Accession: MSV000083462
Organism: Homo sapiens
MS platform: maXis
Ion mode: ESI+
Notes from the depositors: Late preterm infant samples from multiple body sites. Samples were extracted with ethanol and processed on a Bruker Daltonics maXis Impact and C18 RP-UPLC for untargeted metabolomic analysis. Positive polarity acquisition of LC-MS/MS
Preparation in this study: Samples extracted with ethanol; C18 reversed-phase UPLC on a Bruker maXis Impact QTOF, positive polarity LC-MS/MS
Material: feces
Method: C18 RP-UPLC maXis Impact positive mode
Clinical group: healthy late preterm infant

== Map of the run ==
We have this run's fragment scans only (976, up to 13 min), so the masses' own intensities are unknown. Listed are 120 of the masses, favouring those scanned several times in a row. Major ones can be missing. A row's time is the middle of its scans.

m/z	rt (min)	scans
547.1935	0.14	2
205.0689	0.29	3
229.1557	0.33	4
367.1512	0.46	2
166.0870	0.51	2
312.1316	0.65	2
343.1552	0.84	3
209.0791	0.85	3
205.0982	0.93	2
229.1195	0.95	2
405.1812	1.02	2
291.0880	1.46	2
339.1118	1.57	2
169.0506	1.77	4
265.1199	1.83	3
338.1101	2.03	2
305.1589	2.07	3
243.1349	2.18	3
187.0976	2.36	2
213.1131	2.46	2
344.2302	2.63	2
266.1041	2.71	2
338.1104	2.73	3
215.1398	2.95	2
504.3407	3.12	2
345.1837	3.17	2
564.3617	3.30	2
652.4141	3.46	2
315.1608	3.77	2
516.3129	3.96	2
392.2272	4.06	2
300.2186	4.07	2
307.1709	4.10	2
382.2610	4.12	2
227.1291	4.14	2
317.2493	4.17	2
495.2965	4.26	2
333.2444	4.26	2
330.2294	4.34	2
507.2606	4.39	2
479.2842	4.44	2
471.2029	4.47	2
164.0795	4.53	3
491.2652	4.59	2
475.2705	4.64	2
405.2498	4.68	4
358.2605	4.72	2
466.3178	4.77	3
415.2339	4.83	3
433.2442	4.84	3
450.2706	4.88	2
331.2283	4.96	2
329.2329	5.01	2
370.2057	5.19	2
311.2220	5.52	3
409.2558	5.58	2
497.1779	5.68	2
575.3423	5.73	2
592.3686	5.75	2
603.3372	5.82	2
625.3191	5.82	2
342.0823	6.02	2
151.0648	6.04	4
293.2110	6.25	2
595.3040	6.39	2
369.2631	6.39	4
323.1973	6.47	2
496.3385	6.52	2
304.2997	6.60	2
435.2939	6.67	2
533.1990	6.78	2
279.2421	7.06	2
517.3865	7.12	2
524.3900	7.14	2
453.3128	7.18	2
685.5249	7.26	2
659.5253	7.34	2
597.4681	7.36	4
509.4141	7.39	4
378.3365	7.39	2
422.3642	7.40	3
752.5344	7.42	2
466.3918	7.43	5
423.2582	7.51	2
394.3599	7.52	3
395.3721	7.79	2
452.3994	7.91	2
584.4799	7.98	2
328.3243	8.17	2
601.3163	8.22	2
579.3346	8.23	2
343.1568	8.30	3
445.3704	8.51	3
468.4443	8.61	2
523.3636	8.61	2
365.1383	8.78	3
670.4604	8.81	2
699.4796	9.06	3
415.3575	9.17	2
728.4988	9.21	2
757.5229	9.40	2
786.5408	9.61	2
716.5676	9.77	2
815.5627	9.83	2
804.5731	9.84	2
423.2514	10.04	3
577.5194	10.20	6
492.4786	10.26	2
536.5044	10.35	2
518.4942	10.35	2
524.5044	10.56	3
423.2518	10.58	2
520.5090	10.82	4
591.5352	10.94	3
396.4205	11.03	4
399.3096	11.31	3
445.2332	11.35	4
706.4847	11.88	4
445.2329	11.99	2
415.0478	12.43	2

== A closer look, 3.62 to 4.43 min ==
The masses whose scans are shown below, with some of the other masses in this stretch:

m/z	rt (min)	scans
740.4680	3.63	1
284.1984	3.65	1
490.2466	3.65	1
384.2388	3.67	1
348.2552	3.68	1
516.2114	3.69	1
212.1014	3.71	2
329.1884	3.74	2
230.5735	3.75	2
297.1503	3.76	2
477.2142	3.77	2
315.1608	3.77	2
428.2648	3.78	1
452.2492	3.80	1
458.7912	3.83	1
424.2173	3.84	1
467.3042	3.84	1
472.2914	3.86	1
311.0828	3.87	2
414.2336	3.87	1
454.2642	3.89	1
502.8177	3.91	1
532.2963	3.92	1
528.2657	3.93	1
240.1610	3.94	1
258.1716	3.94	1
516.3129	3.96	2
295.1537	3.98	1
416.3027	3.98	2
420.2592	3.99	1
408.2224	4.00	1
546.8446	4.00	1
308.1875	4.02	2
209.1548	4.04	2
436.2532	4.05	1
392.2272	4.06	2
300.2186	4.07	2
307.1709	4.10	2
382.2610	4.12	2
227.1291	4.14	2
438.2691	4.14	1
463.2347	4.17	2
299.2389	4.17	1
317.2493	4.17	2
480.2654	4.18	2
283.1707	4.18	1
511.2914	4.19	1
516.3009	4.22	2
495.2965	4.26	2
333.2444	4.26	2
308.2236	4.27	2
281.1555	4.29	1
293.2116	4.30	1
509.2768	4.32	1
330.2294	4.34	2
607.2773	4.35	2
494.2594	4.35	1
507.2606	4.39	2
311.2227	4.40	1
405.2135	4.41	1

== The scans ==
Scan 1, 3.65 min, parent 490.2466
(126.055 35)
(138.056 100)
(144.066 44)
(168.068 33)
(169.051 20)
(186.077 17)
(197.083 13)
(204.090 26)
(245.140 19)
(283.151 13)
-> Ion formula probably C26H36NO8+.
Fragment ions:
- 126.055: C6H8NO2+
- 138.056: C7H8NO2+
- 144.066: C6H10NO3+
- 169.051: C8H9O4+
- 186.077: C8H12NO4+
- 245.140: C12H21O5+

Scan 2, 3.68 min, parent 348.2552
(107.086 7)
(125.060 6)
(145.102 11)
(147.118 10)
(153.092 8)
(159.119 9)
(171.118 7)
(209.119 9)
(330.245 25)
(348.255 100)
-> The ion is C21H34NO3+. Likely class: Steroids and steroid derivatives.
Fragment ions:
- 107.086: C8H11+
- 125.060: C7H9O2+
- 145.102: C11H13+
- 147.118: C11H15+
- 153.092: C9H13O2+
- 159.119: C12H15+
- 171.118: C13H15+
- 209.119: C12H17O3+
- 330.245: C21H32NO2+ (loss of H2O)
- 348.255: precursor

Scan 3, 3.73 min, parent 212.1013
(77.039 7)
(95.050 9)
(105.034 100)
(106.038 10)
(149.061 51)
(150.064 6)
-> Tentatively 2-(2-Hydroxyethoxy)ethyl benzoate, O=C(OCCOCCO)c1ccccc1 (C11H14O4, [M+H]+). What was isolated is the M+1 isotope of that ion.

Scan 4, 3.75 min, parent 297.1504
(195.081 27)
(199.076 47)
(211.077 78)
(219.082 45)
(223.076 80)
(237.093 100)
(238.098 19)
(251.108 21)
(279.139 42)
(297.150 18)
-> Reads as metal adduct ion.

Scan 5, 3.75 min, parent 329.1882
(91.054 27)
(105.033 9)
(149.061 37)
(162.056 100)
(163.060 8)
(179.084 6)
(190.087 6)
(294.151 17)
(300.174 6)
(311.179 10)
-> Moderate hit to labetalol, CC(CCc1ccccc1)NCC(O)c1ccc(O)c(C(N)=O)c1; C19H24N2O3 as [M+H]+. The formula is firmer than the structure. (Benzenoids / Benzene and substituted derivatives).
Fragment ions:
- 91.054: C7H7+
- 162.056: C9H8NO2+
- 190.087: C11H12NO2+
- 294.151: C19H20NO2+ (loss of H2O + NH3)
- 311.179: C19H23N2O2+ (loss of H2O)

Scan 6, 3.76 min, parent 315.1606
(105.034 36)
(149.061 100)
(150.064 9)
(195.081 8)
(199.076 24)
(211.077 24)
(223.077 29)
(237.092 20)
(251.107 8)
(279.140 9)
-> The ion is C19H23O4+.
Fragment ions:
- 105.034: C7H5O+
- 149.061: C9H9O2+
- 195.081: C14H11O+
- 199.076: C13H11O2+
- 211.077: C14H11O2+
- 237.092: C16H13O2+
- 251.107: C17H15O2+
- 279.140: C19H19O2+ (loss of 2 H2O)

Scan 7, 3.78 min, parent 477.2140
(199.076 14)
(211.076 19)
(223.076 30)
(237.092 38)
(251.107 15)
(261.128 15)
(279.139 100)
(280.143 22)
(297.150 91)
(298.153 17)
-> C25H33O9+; most likely C25H32O9 as [M+H]+. No structure assigned.
Fragment ions:
- 199.076: C13H11O2+
- 211.076: C14H11O2+
- 223.076: C15H11O2+
- 237.092: C16H13O2+
- 251.107: C17H15O2+
- 261.128: C19H17O+
- 279.139: C19H19O2+
- 297.150: C19H21O3+

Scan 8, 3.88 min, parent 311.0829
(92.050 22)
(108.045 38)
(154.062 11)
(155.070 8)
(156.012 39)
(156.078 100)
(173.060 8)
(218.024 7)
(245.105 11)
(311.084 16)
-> [M+H]+ of C12H14N4O4S, probably Sulfadimethoxine, COc1cc(NS(=O)(=O)c2ccc(N)cc2)nc(OC)n1.
Structure candidates for C12H14N4O4S [M+H]+, most likely first:
- Sulfadimethoxine, COc1cc(NS(=O)(=O)c2ccc(N)cc2)nc(OC)n1 (0.79)
- sulphamoprine, COc1cc(OC)nc(NS(=O)(=O)c2ccc(N)cc2)n1 (0.09)
- Sulfadoxine, COc1ncnc(NS(=O)(=O)c2ccc(N)cc2)c1OC (0.05)
- something else (0.07)
Fragment ions:
- 92.050: C6H6N+ from *c1ccc(N)cc1
- 108.045: C6H6NO+
- 154.062: C6H8N3O2+ from *Nc1cc(OC)nc(OC)n1
- 155.070: C8H11O3+
- 156.012: C6H6NO2S+ from *S(=O)(=O)c1ccc(N)cc1
- 156.078: C6H10N3O2+ from *Nc1cc(OC)nc(OC)n1
- 218.024: C6H8N3O4S+ from *S(=O)(=O)Nc1cc(OC)nc(OC)n1
- 245.105: C12H13N4O2+ (loss of H2O2S)
- 311.084: precursor

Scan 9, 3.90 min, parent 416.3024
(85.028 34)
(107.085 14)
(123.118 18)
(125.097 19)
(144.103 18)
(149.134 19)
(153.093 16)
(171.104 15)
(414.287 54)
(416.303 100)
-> [M+H]+ of CAR 15:1;O2, C22H41NO6 (rule-based lipid annotation). Only the carbons, unsaturation and extra oxygens of the chain are known.
Fragment ions:
- 85.028: C4H5O2+
- 107.085: C8H11+
- 123.118: C9H15+
- 125.097: C8H13O+
- 144.103: C7H14NO2+
- 149.134: C11H17+
- 153.093: C9H13O2+
- 416.303: precursor

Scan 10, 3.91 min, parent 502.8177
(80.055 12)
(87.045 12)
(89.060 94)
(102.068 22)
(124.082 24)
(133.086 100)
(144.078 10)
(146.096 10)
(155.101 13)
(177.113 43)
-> By mass alone: 89.060 C4H9O2+, 87.045 C4H7O2+. Commonly read as 89.060 (polyethylene glycol unit), though other structures fit.

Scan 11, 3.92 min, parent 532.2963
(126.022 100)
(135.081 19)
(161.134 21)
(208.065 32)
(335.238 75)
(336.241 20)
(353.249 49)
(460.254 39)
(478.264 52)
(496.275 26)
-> Ion formula probably C26H46NO8S+.
Fragment ions:
- 126.022: C2H8NO3S+
- 135.081: C9H11O+
- 161.134: C12H17+
- 208.065: C7H14NO4S+
- 460.254: C26H38NO4S+
- 478.264: C26H40NO5S+ (loss of 3 H2O)
- 496.275: C26H42NO6S+ (loss of 2 H2O)

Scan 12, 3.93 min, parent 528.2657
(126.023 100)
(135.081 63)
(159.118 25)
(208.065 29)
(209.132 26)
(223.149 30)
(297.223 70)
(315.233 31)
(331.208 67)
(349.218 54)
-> C26H42NO8S+; most likely C26H41NO8S as [M+H]+. No structure assigned. Likely class: Steroids and steroid derivatives.
Fragment ions:
- 126.023: C2H8NO3S+
- 135.081: C9H11O+
- 159.118: C12H15+
- 208.065: C7H14NO4S+
- 209.132: C16H17+
- 223.149: C17H19+

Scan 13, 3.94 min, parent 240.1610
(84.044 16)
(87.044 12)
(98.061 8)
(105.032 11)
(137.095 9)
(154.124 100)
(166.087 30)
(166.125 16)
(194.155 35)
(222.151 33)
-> C13H22NO3+; most likely C13H21NO3 as [M+H]+. No structure assigned.
Fragment ions:
- 84.044: C4H6NO+
- 87.044: C4H7O2+
- 98.061: C5H8NO+
- 105.032: C7H5O+
- 137.095: C9H13O+
- 154.124: C9H16NO+ (loss of C4H6O2)
- 166.087: C9H12NO2+ (loss of C4H10O)
- 194.155: C12H20NO+ (loss of CH2O2)
- 222.151: C13H20NO2+ (loss of H2O)

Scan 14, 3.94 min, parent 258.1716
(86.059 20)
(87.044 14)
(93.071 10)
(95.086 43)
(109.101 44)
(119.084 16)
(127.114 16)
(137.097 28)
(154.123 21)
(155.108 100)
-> C13H24NO4+; most likely C13H23NO4 as [M+H]+. No structure assigned.
Fragment ions:
- 86.059: C4H8NO+
- 87.044: C4H7O2+
- 93.071: C7H9+
- 95.086: C7H11+
- 109.101: C8H13+
- 119.084: C9H11+
- 137.097: C9H13O+
- 154.123: C9H16NO+
- 155.108: C9H15O2+

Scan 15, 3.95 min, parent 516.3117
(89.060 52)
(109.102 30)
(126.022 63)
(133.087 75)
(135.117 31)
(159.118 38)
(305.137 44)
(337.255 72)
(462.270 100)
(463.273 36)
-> By mass alone: 159.118 C12H15+, 109.102 C8H13+, 89.060 C4H9O2+. Commonly read as 89.060 (polyethylene glycol unit), though other structures fit.

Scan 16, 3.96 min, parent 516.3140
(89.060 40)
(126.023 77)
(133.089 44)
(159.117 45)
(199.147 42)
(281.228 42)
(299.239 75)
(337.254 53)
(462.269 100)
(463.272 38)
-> Ion formula probably C26H46NO9+. This scan alone may not settle the call.
Fragment ions:
- 89.060: C4H9O2+
- 159.117: C12H15+
- 199.147: C15H19+
- 281.228: C21H29+
- 337.254: C24H33O+
- 462.269: C22H40NO9+ (loss of C4H6)

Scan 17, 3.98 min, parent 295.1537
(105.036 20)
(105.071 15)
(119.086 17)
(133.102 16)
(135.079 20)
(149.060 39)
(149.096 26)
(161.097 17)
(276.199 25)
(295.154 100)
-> Ion formula probably C16H23O5+.
Fragment ions:
- 105.071: C8H9+
- 119.086: C9H11+
- 133.102: C10H13+
- 135.079: C9H11O+
- 149.060: C9H9O2+
- 149.096: C10H13O+
- 161.097: C11H13O+
- 295.154: precursor

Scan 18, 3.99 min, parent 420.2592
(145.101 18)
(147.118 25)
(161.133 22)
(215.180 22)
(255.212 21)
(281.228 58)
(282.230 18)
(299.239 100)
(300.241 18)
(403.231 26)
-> C24H38NO3S+; most likely C24H37NO3S as [M+H]+. No structure assigned.
Fragment ions:
- 145.101: C11H13+
- 147.118: C11H15+
- 161.133: C12H17+
- 215.180: C16H23+
- 255.212: C19H27+
- 403.231: C24H35O3S+ (loss of NH3)

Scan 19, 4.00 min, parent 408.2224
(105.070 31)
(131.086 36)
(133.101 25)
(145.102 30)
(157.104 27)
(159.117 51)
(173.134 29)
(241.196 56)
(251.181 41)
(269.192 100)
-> Ion formula probably C22H34NO4S+.
Fragment ions:
- 105.070: C8H9+
- 131.086: C10H11+
- 133.101: C10H13+
- 145.102: C11H13+
- 157.104: C9H17S+
- 159.117: C12H15+
- 173.134: C13H17+
- 241.196: C18H25+
- 251.181: C19H23+

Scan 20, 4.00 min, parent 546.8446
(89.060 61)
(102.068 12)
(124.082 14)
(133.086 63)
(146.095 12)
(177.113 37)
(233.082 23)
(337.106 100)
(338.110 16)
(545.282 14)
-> By mass alone: 89.060 C4H9O2+. Commonly read as 89.060 (polyethylene glycol unit), though other structures fit.

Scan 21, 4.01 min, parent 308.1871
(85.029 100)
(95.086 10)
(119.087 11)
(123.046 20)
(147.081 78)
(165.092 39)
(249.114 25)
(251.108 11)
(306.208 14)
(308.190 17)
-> Ion formula probably C17H26NO4+.
Fragment ions:
- 85.029: C4H5O2+
- 95.086: C7H11+
- 119.087: C9H11+
- 123.046: C7H7O2+
- 147.081: C10H11O+
- 165.092: C10H13O2+
- 249.114: C14H17O4+ (loss of C3H9N)

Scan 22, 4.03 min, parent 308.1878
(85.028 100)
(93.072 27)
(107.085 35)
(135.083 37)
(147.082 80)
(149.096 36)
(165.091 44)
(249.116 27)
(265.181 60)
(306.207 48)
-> Ion formula probably C17H26NO4+.
Fragment ions:
- 85.028: C4H5O2+
- 93.072: C7H9+
- 107.085: C8H11+
- 147.082: C10H11O+
- 149.096: C10H13O+
- 165.091: C10H13O2+
- 265.181: C16H25O3+ (loss of HNCO)

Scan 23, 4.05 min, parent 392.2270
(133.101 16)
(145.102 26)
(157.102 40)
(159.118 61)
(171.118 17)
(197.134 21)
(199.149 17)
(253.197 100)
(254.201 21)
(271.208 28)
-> Ion formula probably C22H34NO3S+.
Fragment ions:
- 133.101: C10H13+
- 145.102: C11H13+
- 157.102: C12H13+
- 159.118: C12H15+
- 171.118: C13H15+
- 197.134: C15H17+
- 199.149: C15H19+

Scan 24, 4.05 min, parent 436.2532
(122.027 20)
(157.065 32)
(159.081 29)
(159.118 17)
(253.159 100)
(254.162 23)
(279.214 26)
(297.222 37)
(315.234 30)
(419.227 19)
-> C24H38NO4S+; most likely C24H37NO4S as [M+H]+. No structure assigned. This scan alone may not settle the call.
Structure candidates for C24H37NO4S [M+H]+, most likely first:
- CC(=O)C1C(SCC(N)C(=O)O)CC2C3CC=C4CC(O)CCC4(C)C3CCC21C (0.39)
- something else (0.61)
Fragment ions:
- 122.027: C3H8NO2S+
- 157.065: C11H9O+
- 159.081: C11H11O+
- 159.118: C12H15+
- 253.159: C18H21O+
- 297.222: C21H29O+
- 419.227: C24H35O4S+ (loss of NH3)

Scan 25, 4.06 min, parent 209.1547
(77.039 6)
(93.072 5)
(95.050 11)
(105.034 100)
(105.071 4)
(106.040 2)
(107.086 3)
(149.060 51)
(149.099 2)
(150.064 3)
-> The ion is C13H21O2+.
Fragment ions:
- 77.039: C6H5+
- 95.050: C6H7O+
- 105.034: C7H5O+

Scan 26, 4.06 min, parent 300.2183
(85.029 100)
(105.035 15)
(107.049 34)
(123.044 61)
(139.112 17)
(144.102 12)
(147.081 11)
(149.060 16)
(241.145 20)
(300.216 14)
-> Lipid: CAR 9:1 (C16H29NO4, [M+H]+).
Fragment ions:
- 85.029: C4H5O2+
- 105.035: C7H5O+
- 107.049: C7H7O+
- 123.044: C7H7O2+
- 139.112: C9H15O+
- 144.102: C7H14NO2+
- 147.081: C10H11O+
- 149.060: C9H9O2+
- 241.145: C13H21O4+ (loss of C3H9N)
- 300.216: precursor

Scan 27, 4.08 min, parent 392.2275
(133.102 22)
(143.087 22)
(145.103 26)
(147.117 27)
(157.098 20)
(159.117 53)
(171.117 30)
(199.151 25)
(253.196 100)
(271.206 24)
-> Ion formula probably C22H34NO3S+. This ion alone may not settle the call.
Fragment ions:
- 133.102: C10H13+
- 143.087: C11H11+
- 145.103: C11H13+
- 147.117: C11H15+
- 159.117: C12H15+
- 171.117: C13H15+
- 199.151: C12H23S+
- 253.196: C19H25+
- 271.206: C19H27O+

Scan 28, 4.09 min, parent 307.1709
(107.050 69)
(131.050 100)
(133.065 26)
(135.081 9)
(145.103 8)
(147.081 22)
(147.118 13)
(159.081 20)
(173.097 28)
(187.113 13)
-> The ion is C21H23O2+. May be an in-source fragment.
Fragment ions:
- 107.050: C7H7O+
- 131.050: C9H7O+
- 133.065: C9H9O+
- 135.081: C9H11O+
- 145.103: C11H13+
- 147.081: C10H11O+
- 147.118: C11H15+
- 159.081: C11H11O+
- 173.097: C12H13O+
- 187.113: C13H15O+

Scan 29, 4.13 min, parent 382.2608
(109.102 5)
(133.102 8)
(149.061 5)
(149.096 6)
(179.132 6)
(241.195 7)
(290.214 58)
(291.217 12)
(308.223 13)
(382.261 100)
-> Ion formula probably C21H36NO5+.
Structure candidates for C21H32O5 [M+NH4]+, most likely first:
- C=C1CCC2C(C)(CO)C(O)CCC2(C)C1CC=C1C(=O)OCC1OC (0.13)
- C=C1CCC2C(C)(CO)C(O)CCC2(C)C1CC(OC)C1=CCOC1=O (0.04)
- C=C1CCC2C(C)(CO)C(O)CCC2(C)C1CC=C1CC(OC)OC1=O (0.03)
- something else (0.80)
Fragment ions:
- 109.102: C8H13+
- 133.102: C10H13+
- 149.061: C9H9O2+
- 149.096: C10H13O+
- 241.195: C18H25+
- 290.214: C18H28NO2+ (loss of C3H8O3)
- 308.223: C18H30NO3+ (loss of C3H6O2)
- 382.261: precursor

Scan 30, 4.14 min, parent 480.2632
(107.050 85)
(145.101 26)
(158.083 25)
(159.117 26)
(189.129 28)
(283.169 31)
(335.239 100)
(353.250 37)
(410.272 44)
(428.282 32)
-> Ion formula probably C25H38NO8+. This scan alone may not settle the call.
Fragment ions:
- 107.050: C7H7O+
- 145.101: C11H13+
- 158.083: C7H12NO3+
- 159.117: C12H15+
- 189.129: C13H17O+
- 283.169: C19H23O2+
- 335.239: C24H31O+
- 353.250: C24H33O2+

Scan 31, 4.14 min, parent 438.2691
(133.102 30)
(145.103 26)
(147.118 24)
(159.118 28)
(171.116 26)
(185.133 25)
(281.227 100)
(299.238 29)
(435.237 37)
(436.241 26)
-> C24H40NO4S+; most likely C24H39NO4S as [M+H]+. No structure assigned. Likely class: Steroids and steroid derivatives.
Fragment ions:
- 133.102: C10H13+
- 145.103: C11H13+
- 147.118: C11H15+
- 159.118: C12H15+
- 171.116: C13H15+
- 185.133: C14H17+
- 281.227: C21H29+

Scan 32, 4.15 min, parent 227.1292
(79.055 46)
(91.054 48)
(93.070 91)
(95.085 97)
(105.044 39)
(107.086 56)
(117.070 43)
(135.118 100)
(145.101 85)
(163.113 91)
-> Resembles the [M+H]+ spectrum of Dihydroactinidiolide (CC1(C)CCCC2(C)OC(=O)C=C12, m/z 181.1223); the precursor differs by +CH2O2. (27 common, 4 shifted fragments) So [M+H]+ of C12H18O4. The formula is firmer than the structure.
Fragment ions:
- 79.055: C6H7+
- 91.054: C7H7+
- 93.070: C7H9+
- 95.085: C7H11+
- 107.086: C8H11+
- 117.070: C9H9+
- 135.118: C10H15+ (loss of C2H4O4)
- 145.101: C11H13+
- 163.113: C11H15O+ (loss of CH2O2 + H2O)

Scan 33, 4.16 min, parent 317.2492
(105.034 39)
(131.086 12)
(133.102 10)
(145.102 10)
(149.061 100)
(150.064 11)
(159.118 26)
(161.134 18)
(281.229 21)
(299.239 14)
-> The ion is C21H33O2+.
Fragment ions:
- 105.034: C7H5O+
- 131.086: C10H11+
- 133.102: C10H13+
- 145.102: C11H13+
- 149.061: C9H9O2+
- 159.118: C12H15+
- 161.134: C12H17+
- 281.229: C21H29+ (loss of 2 H2O)
- 299.239: C21H31O+ (loss of H2O)

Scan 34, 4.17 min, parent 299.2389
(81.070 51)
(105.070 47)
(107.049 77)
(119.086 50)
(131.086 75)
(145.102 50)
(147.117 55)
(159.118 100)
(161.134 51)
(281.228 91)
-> Ion formula probably C21H31O+.
Fragment ions:
- 81.070: C6H9+
- 105.070: C8H9+
- 107.049: C7H7O+
- 119.086: C9H11+
- 131.086: C10H11+
- 145.102: C11H13+
- 147.117: C11H15+
- 159.118: C12H15+
- 161.134: C12H17+
- 281.228: C21H29+ (loss of H2O)

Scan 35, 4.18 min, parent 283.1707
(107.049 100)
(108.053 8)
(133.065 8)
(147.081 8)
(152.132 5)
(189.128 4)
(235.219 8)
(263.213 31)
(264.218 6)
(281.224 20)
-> The ion is C19H23O2+. May be an in-source fragment.
Fragment ions:
- 107.049: C7H7O+
- 133.065: C9H9O+
- 147.081: C10H11O+

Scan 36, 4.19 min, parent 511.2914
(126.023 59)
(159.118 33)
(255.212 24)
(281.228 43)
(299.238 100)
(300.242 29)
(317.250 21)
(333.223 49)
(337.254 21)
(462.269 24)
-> Ion formula probably C27H43O9+.
Fragment ions:
- 159.118: C12H15+
- 255.212: C19H27+
- 281.228: C21H29+
- 299.238: C21H31O+
- 317.250: C21H33O2+
- 333.223: C24H29O+
- 337.254: C24H33O+

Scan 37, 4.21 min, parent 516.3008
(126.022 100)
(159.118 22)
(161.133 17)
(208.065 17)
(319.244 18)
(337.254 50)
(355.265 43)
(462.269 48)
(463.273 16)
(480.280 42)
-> [M+H]+, C26H45NO7S, C1(C(C)CCC(=O)NCCS(=O)(=O)O)CCC2C3C(O)C(O)C4CC(O)CCC4(C)C3CCC12C, taurohyocholic acid [level 2]. Belongs to Lipids and lipid-like molecules / Steroids and steroid derivatives.
Fragment ions:
- 126.022: C2H8NO3S+
- 159.118: C12H15+
- 161.133: C12H17+
- 208.065: C7H14NO4S+ from *C(C)CCC(=O)NCCS(=O)(=O)O
- 462.269: C26H40NO4S+ (loss of 3 H2O)
- 480.280: C26H42NO5S+ (loss of 2 H2O)

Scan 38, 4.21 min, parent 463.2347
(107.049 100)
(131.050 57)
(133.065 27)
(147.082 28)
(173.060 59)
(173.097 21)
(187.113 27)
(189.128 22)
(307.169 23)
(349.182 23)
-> Tentative: 2-[1,7-bis(4-hydroxyphenyl)heptan-3-yloxy]-6-(hydroxymethyl)oxane-3,4,5-triol (C25H34O8, [M+H]+), OC1C(OC(CCCCc2ccc(O)cc2)CCc2ccc(O)cc2)OC(CO)C(O)C1O, or a close isomer. Compound class: Diarylheptanoids.
Fragment ions:
- 107.049: C7H7O+
- 131.050: C9H7O+
- 133.065: C9H9O+
- 147.082: C10H11O+
- 173.060: C11H9O2+
- 173.097: C12H13O+
- 187.113: C13H15O+
- 189.128: C13H17O+
- 349.182: C23H25O3+

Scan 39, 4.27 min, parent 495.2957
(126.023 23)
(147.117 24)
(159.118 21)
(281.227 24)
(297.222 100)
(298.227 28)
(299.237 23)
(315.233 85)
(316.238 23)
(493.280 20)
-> Mass differences fit C6H12O6 to 315.233. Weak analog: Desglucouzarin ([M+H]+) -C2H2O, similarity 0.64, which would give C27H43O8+.

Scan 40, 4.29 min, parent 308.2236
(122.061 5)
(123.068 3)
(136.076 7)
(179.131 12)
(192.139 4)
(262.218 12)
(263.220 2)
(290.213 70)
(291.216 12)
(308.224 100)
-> C18H30NO3+; most likely C18H29NO3 as [M+H]+. No structure assigned.
Fragment ions:
- 122.061: C7H8NO+
- 136.076: C8H10NO+
- 192.139: C12H18NO+
- 262.218: C17H28NO+ (loss of CH2O2)
- 290.213: C18H28NO2+ (loss of H2O)
- 308.224: precursor

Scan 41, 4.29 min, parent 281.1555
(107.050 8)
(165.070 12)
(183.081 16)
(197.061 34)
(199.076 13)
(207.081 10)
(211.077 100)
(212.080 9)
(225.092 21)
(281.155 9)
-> C19H21O2+; most likely C19H20O2 as [M+H]+. No structure assigned.
Structure candidates for C19H20O2 [M+H]+, most likely first:
- Oc1ccc2cc1-c1cc(ccc1O)CCCC=CCC2 (in silico) (0.07)
- Oc1ccc2cc1Oc1ccc(cc1)CCCC=CCC2 (0.04)
- something else (0.89)
Fragment ions:
- 107.050: C7H7O+
- 165.070: C13H9+
- 183.081: C13H11O+ (loss of C6H10O)
- 197.061: C13H9O2+ (loss of C6H12)
- 199.076: C13H11O2+ (loss of C6H10)
- 207.081: C15H11O+ (loss of C4H10O)
- 211.077: C14H11O2+ (loss of C5H10)
- 225.092: C15H13O2+ (loss of C4H8)
- 281.155: precursor

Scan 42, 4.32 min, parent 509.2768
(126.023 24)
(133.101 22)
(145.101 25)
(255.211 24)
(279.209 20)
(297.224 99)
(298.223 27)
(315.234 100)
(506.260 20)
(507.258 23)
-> The ion is C27H41O9+. Likely class: Steroids and steroid derivatives.
Fragment ions:
- 133.101: C10H13+
- 145.101: C11H13+
- 255.211: C19H27+
- 279.209: C21H27+
- 297.224: C21H29O+
- 315.234: C21H31O2+

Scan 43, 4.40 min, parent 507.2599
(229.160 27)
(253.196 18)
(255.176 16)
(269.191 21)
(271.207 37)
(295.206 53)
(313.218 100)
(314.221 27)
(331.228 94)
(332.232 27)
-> C27H39O9+; most likely C27H38O9 as [M+H]+. No structure assigned.
Structure candidates for C27H38O9 [M+H]+, most likely first:
- 11-Hydroxyprogesterone 11-glucuronide, CC(=O)C1CCC2C3CCC4=CC(=O)CCC4(C)C3C(OC3OC(C(=O)O)C(O)C(O)C3O)CC12C (0.47)
- CC(=O)C1(OC2OC(C(=O)O)C(O)C(O)C2O)CCC2C3CCC4=CC(=O)CCC4(C)C3CCC21C (in silico) (0.03)
- something else (0.50)
Fragment ions:
- 229.160: C16H21O+
- 253.196: C19H25+
- 255.176: C18H23O+
- 269.191: C19H25O+
- 271.207: C19H27O+
- 295.206: C21H27O+
- 313.218: C21H29O2+
- 331.228: C21H31O3+

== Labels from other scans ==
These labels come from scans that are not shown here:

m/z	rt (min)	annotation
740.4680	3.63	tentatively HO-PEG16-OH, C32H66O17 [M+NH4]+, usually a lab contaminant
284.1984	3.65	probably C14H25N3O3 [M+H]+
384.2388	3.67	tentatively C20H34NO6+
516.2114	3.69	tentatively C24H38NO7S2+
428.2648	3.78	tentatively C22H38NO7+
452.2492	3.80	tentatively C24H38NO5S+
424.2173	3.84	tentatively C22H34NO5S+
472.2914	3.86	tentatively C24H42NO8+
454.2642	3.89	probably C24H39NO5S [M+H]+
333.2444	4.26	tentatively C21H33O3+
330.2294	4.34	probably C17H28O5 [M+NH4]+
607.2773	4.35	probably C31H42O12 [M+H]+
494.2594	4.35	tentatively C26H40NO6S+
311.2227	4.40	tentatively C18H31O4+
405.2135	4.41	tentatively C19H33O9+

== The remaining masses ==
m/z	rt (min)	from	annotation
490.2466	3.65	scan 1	tentatively C26H36NO8+
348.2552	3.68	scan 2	C21H34NO3+
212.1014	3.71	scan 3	perhaps an isotope peak of C11H15O4+
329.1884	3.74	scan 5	tentatively labetalol or an isomer, C19H24N2O3 [M+H]+
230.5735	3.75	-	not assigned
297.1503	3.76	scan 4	probably a metal adduct ion
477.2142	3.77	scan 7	probably C25H32O9 [M+H]+
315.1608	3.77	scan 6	C19H23O4+
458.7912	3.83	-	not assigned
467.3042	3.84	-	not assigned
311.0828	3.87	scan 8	likely Sulfadimethoxine, C12H14N4O4S [M+H]+, often an added standard
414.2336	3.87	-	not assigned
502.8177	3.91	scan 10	not assigned
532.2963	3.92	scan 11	tentatively C26H46NO8S+
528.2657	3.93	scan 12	probably C26H41NO8S [M+H]+
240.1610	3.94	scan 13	probably C13H21NO3 [M+H]+
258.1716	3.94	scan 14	probably C13H23NO4 [M+H]+
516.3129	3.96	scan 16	tentatively C26H46NO9+
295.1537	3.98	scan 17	tentatively C16H23O5+
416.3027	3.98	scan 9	CAR 15:1;O2, C22H41NO6 [M+H]+
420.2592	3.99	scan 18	probably C24H37NO3S [M+H]+
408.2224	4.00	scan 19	tentatively C22H34NO4S+
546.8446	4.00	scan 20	not assigned
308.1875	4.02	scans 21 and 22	tentatively C17H26NO4+
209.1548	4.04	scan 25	C13H21O2+
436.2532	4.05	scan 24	probably C24H37NO4S [M+H]+
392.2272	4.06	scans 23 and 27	tentatively C22H34NO3S+
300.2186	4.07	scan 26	CAR 9:1, C16H29NO4 [M+H]+
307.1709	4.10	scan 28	C21H23O2+
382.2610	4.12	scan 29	tentatively C21H36NO5+
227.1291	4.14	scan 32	probably C12H18O4 [M+H]+
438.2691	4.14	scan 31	probably C24H39NO4S [M+H]+
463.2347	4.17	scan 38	tentatively 2-[1,7-bis(4-hydroxyphenyl)heptan-3-yloxy]-6-(hydroxymethyl)oxane-3,4,5-triol or an isomer, C25H34O8 [M+H]+
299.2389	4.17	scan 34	tentatively C21H31O+
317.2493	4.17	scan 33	C21H33O2+
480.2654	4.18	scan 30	tentatively C25H38NO8+
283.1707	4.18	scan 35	C19H23O2+
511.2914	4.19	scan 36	tentatively C27H43O9+
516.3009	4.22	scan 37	putatively taurohyocholic acid, C26H45NO7S [M+H]+
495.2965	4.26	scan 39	not assigned
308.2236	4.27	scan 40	probably C18H29NO3 [M+H]+
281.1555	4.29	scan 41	probably C19H20O2 [M+H]+
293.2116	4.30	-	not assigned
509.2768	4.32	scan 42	C27H41O9+
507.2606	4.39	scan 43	probably C27H38O9 [M+H]+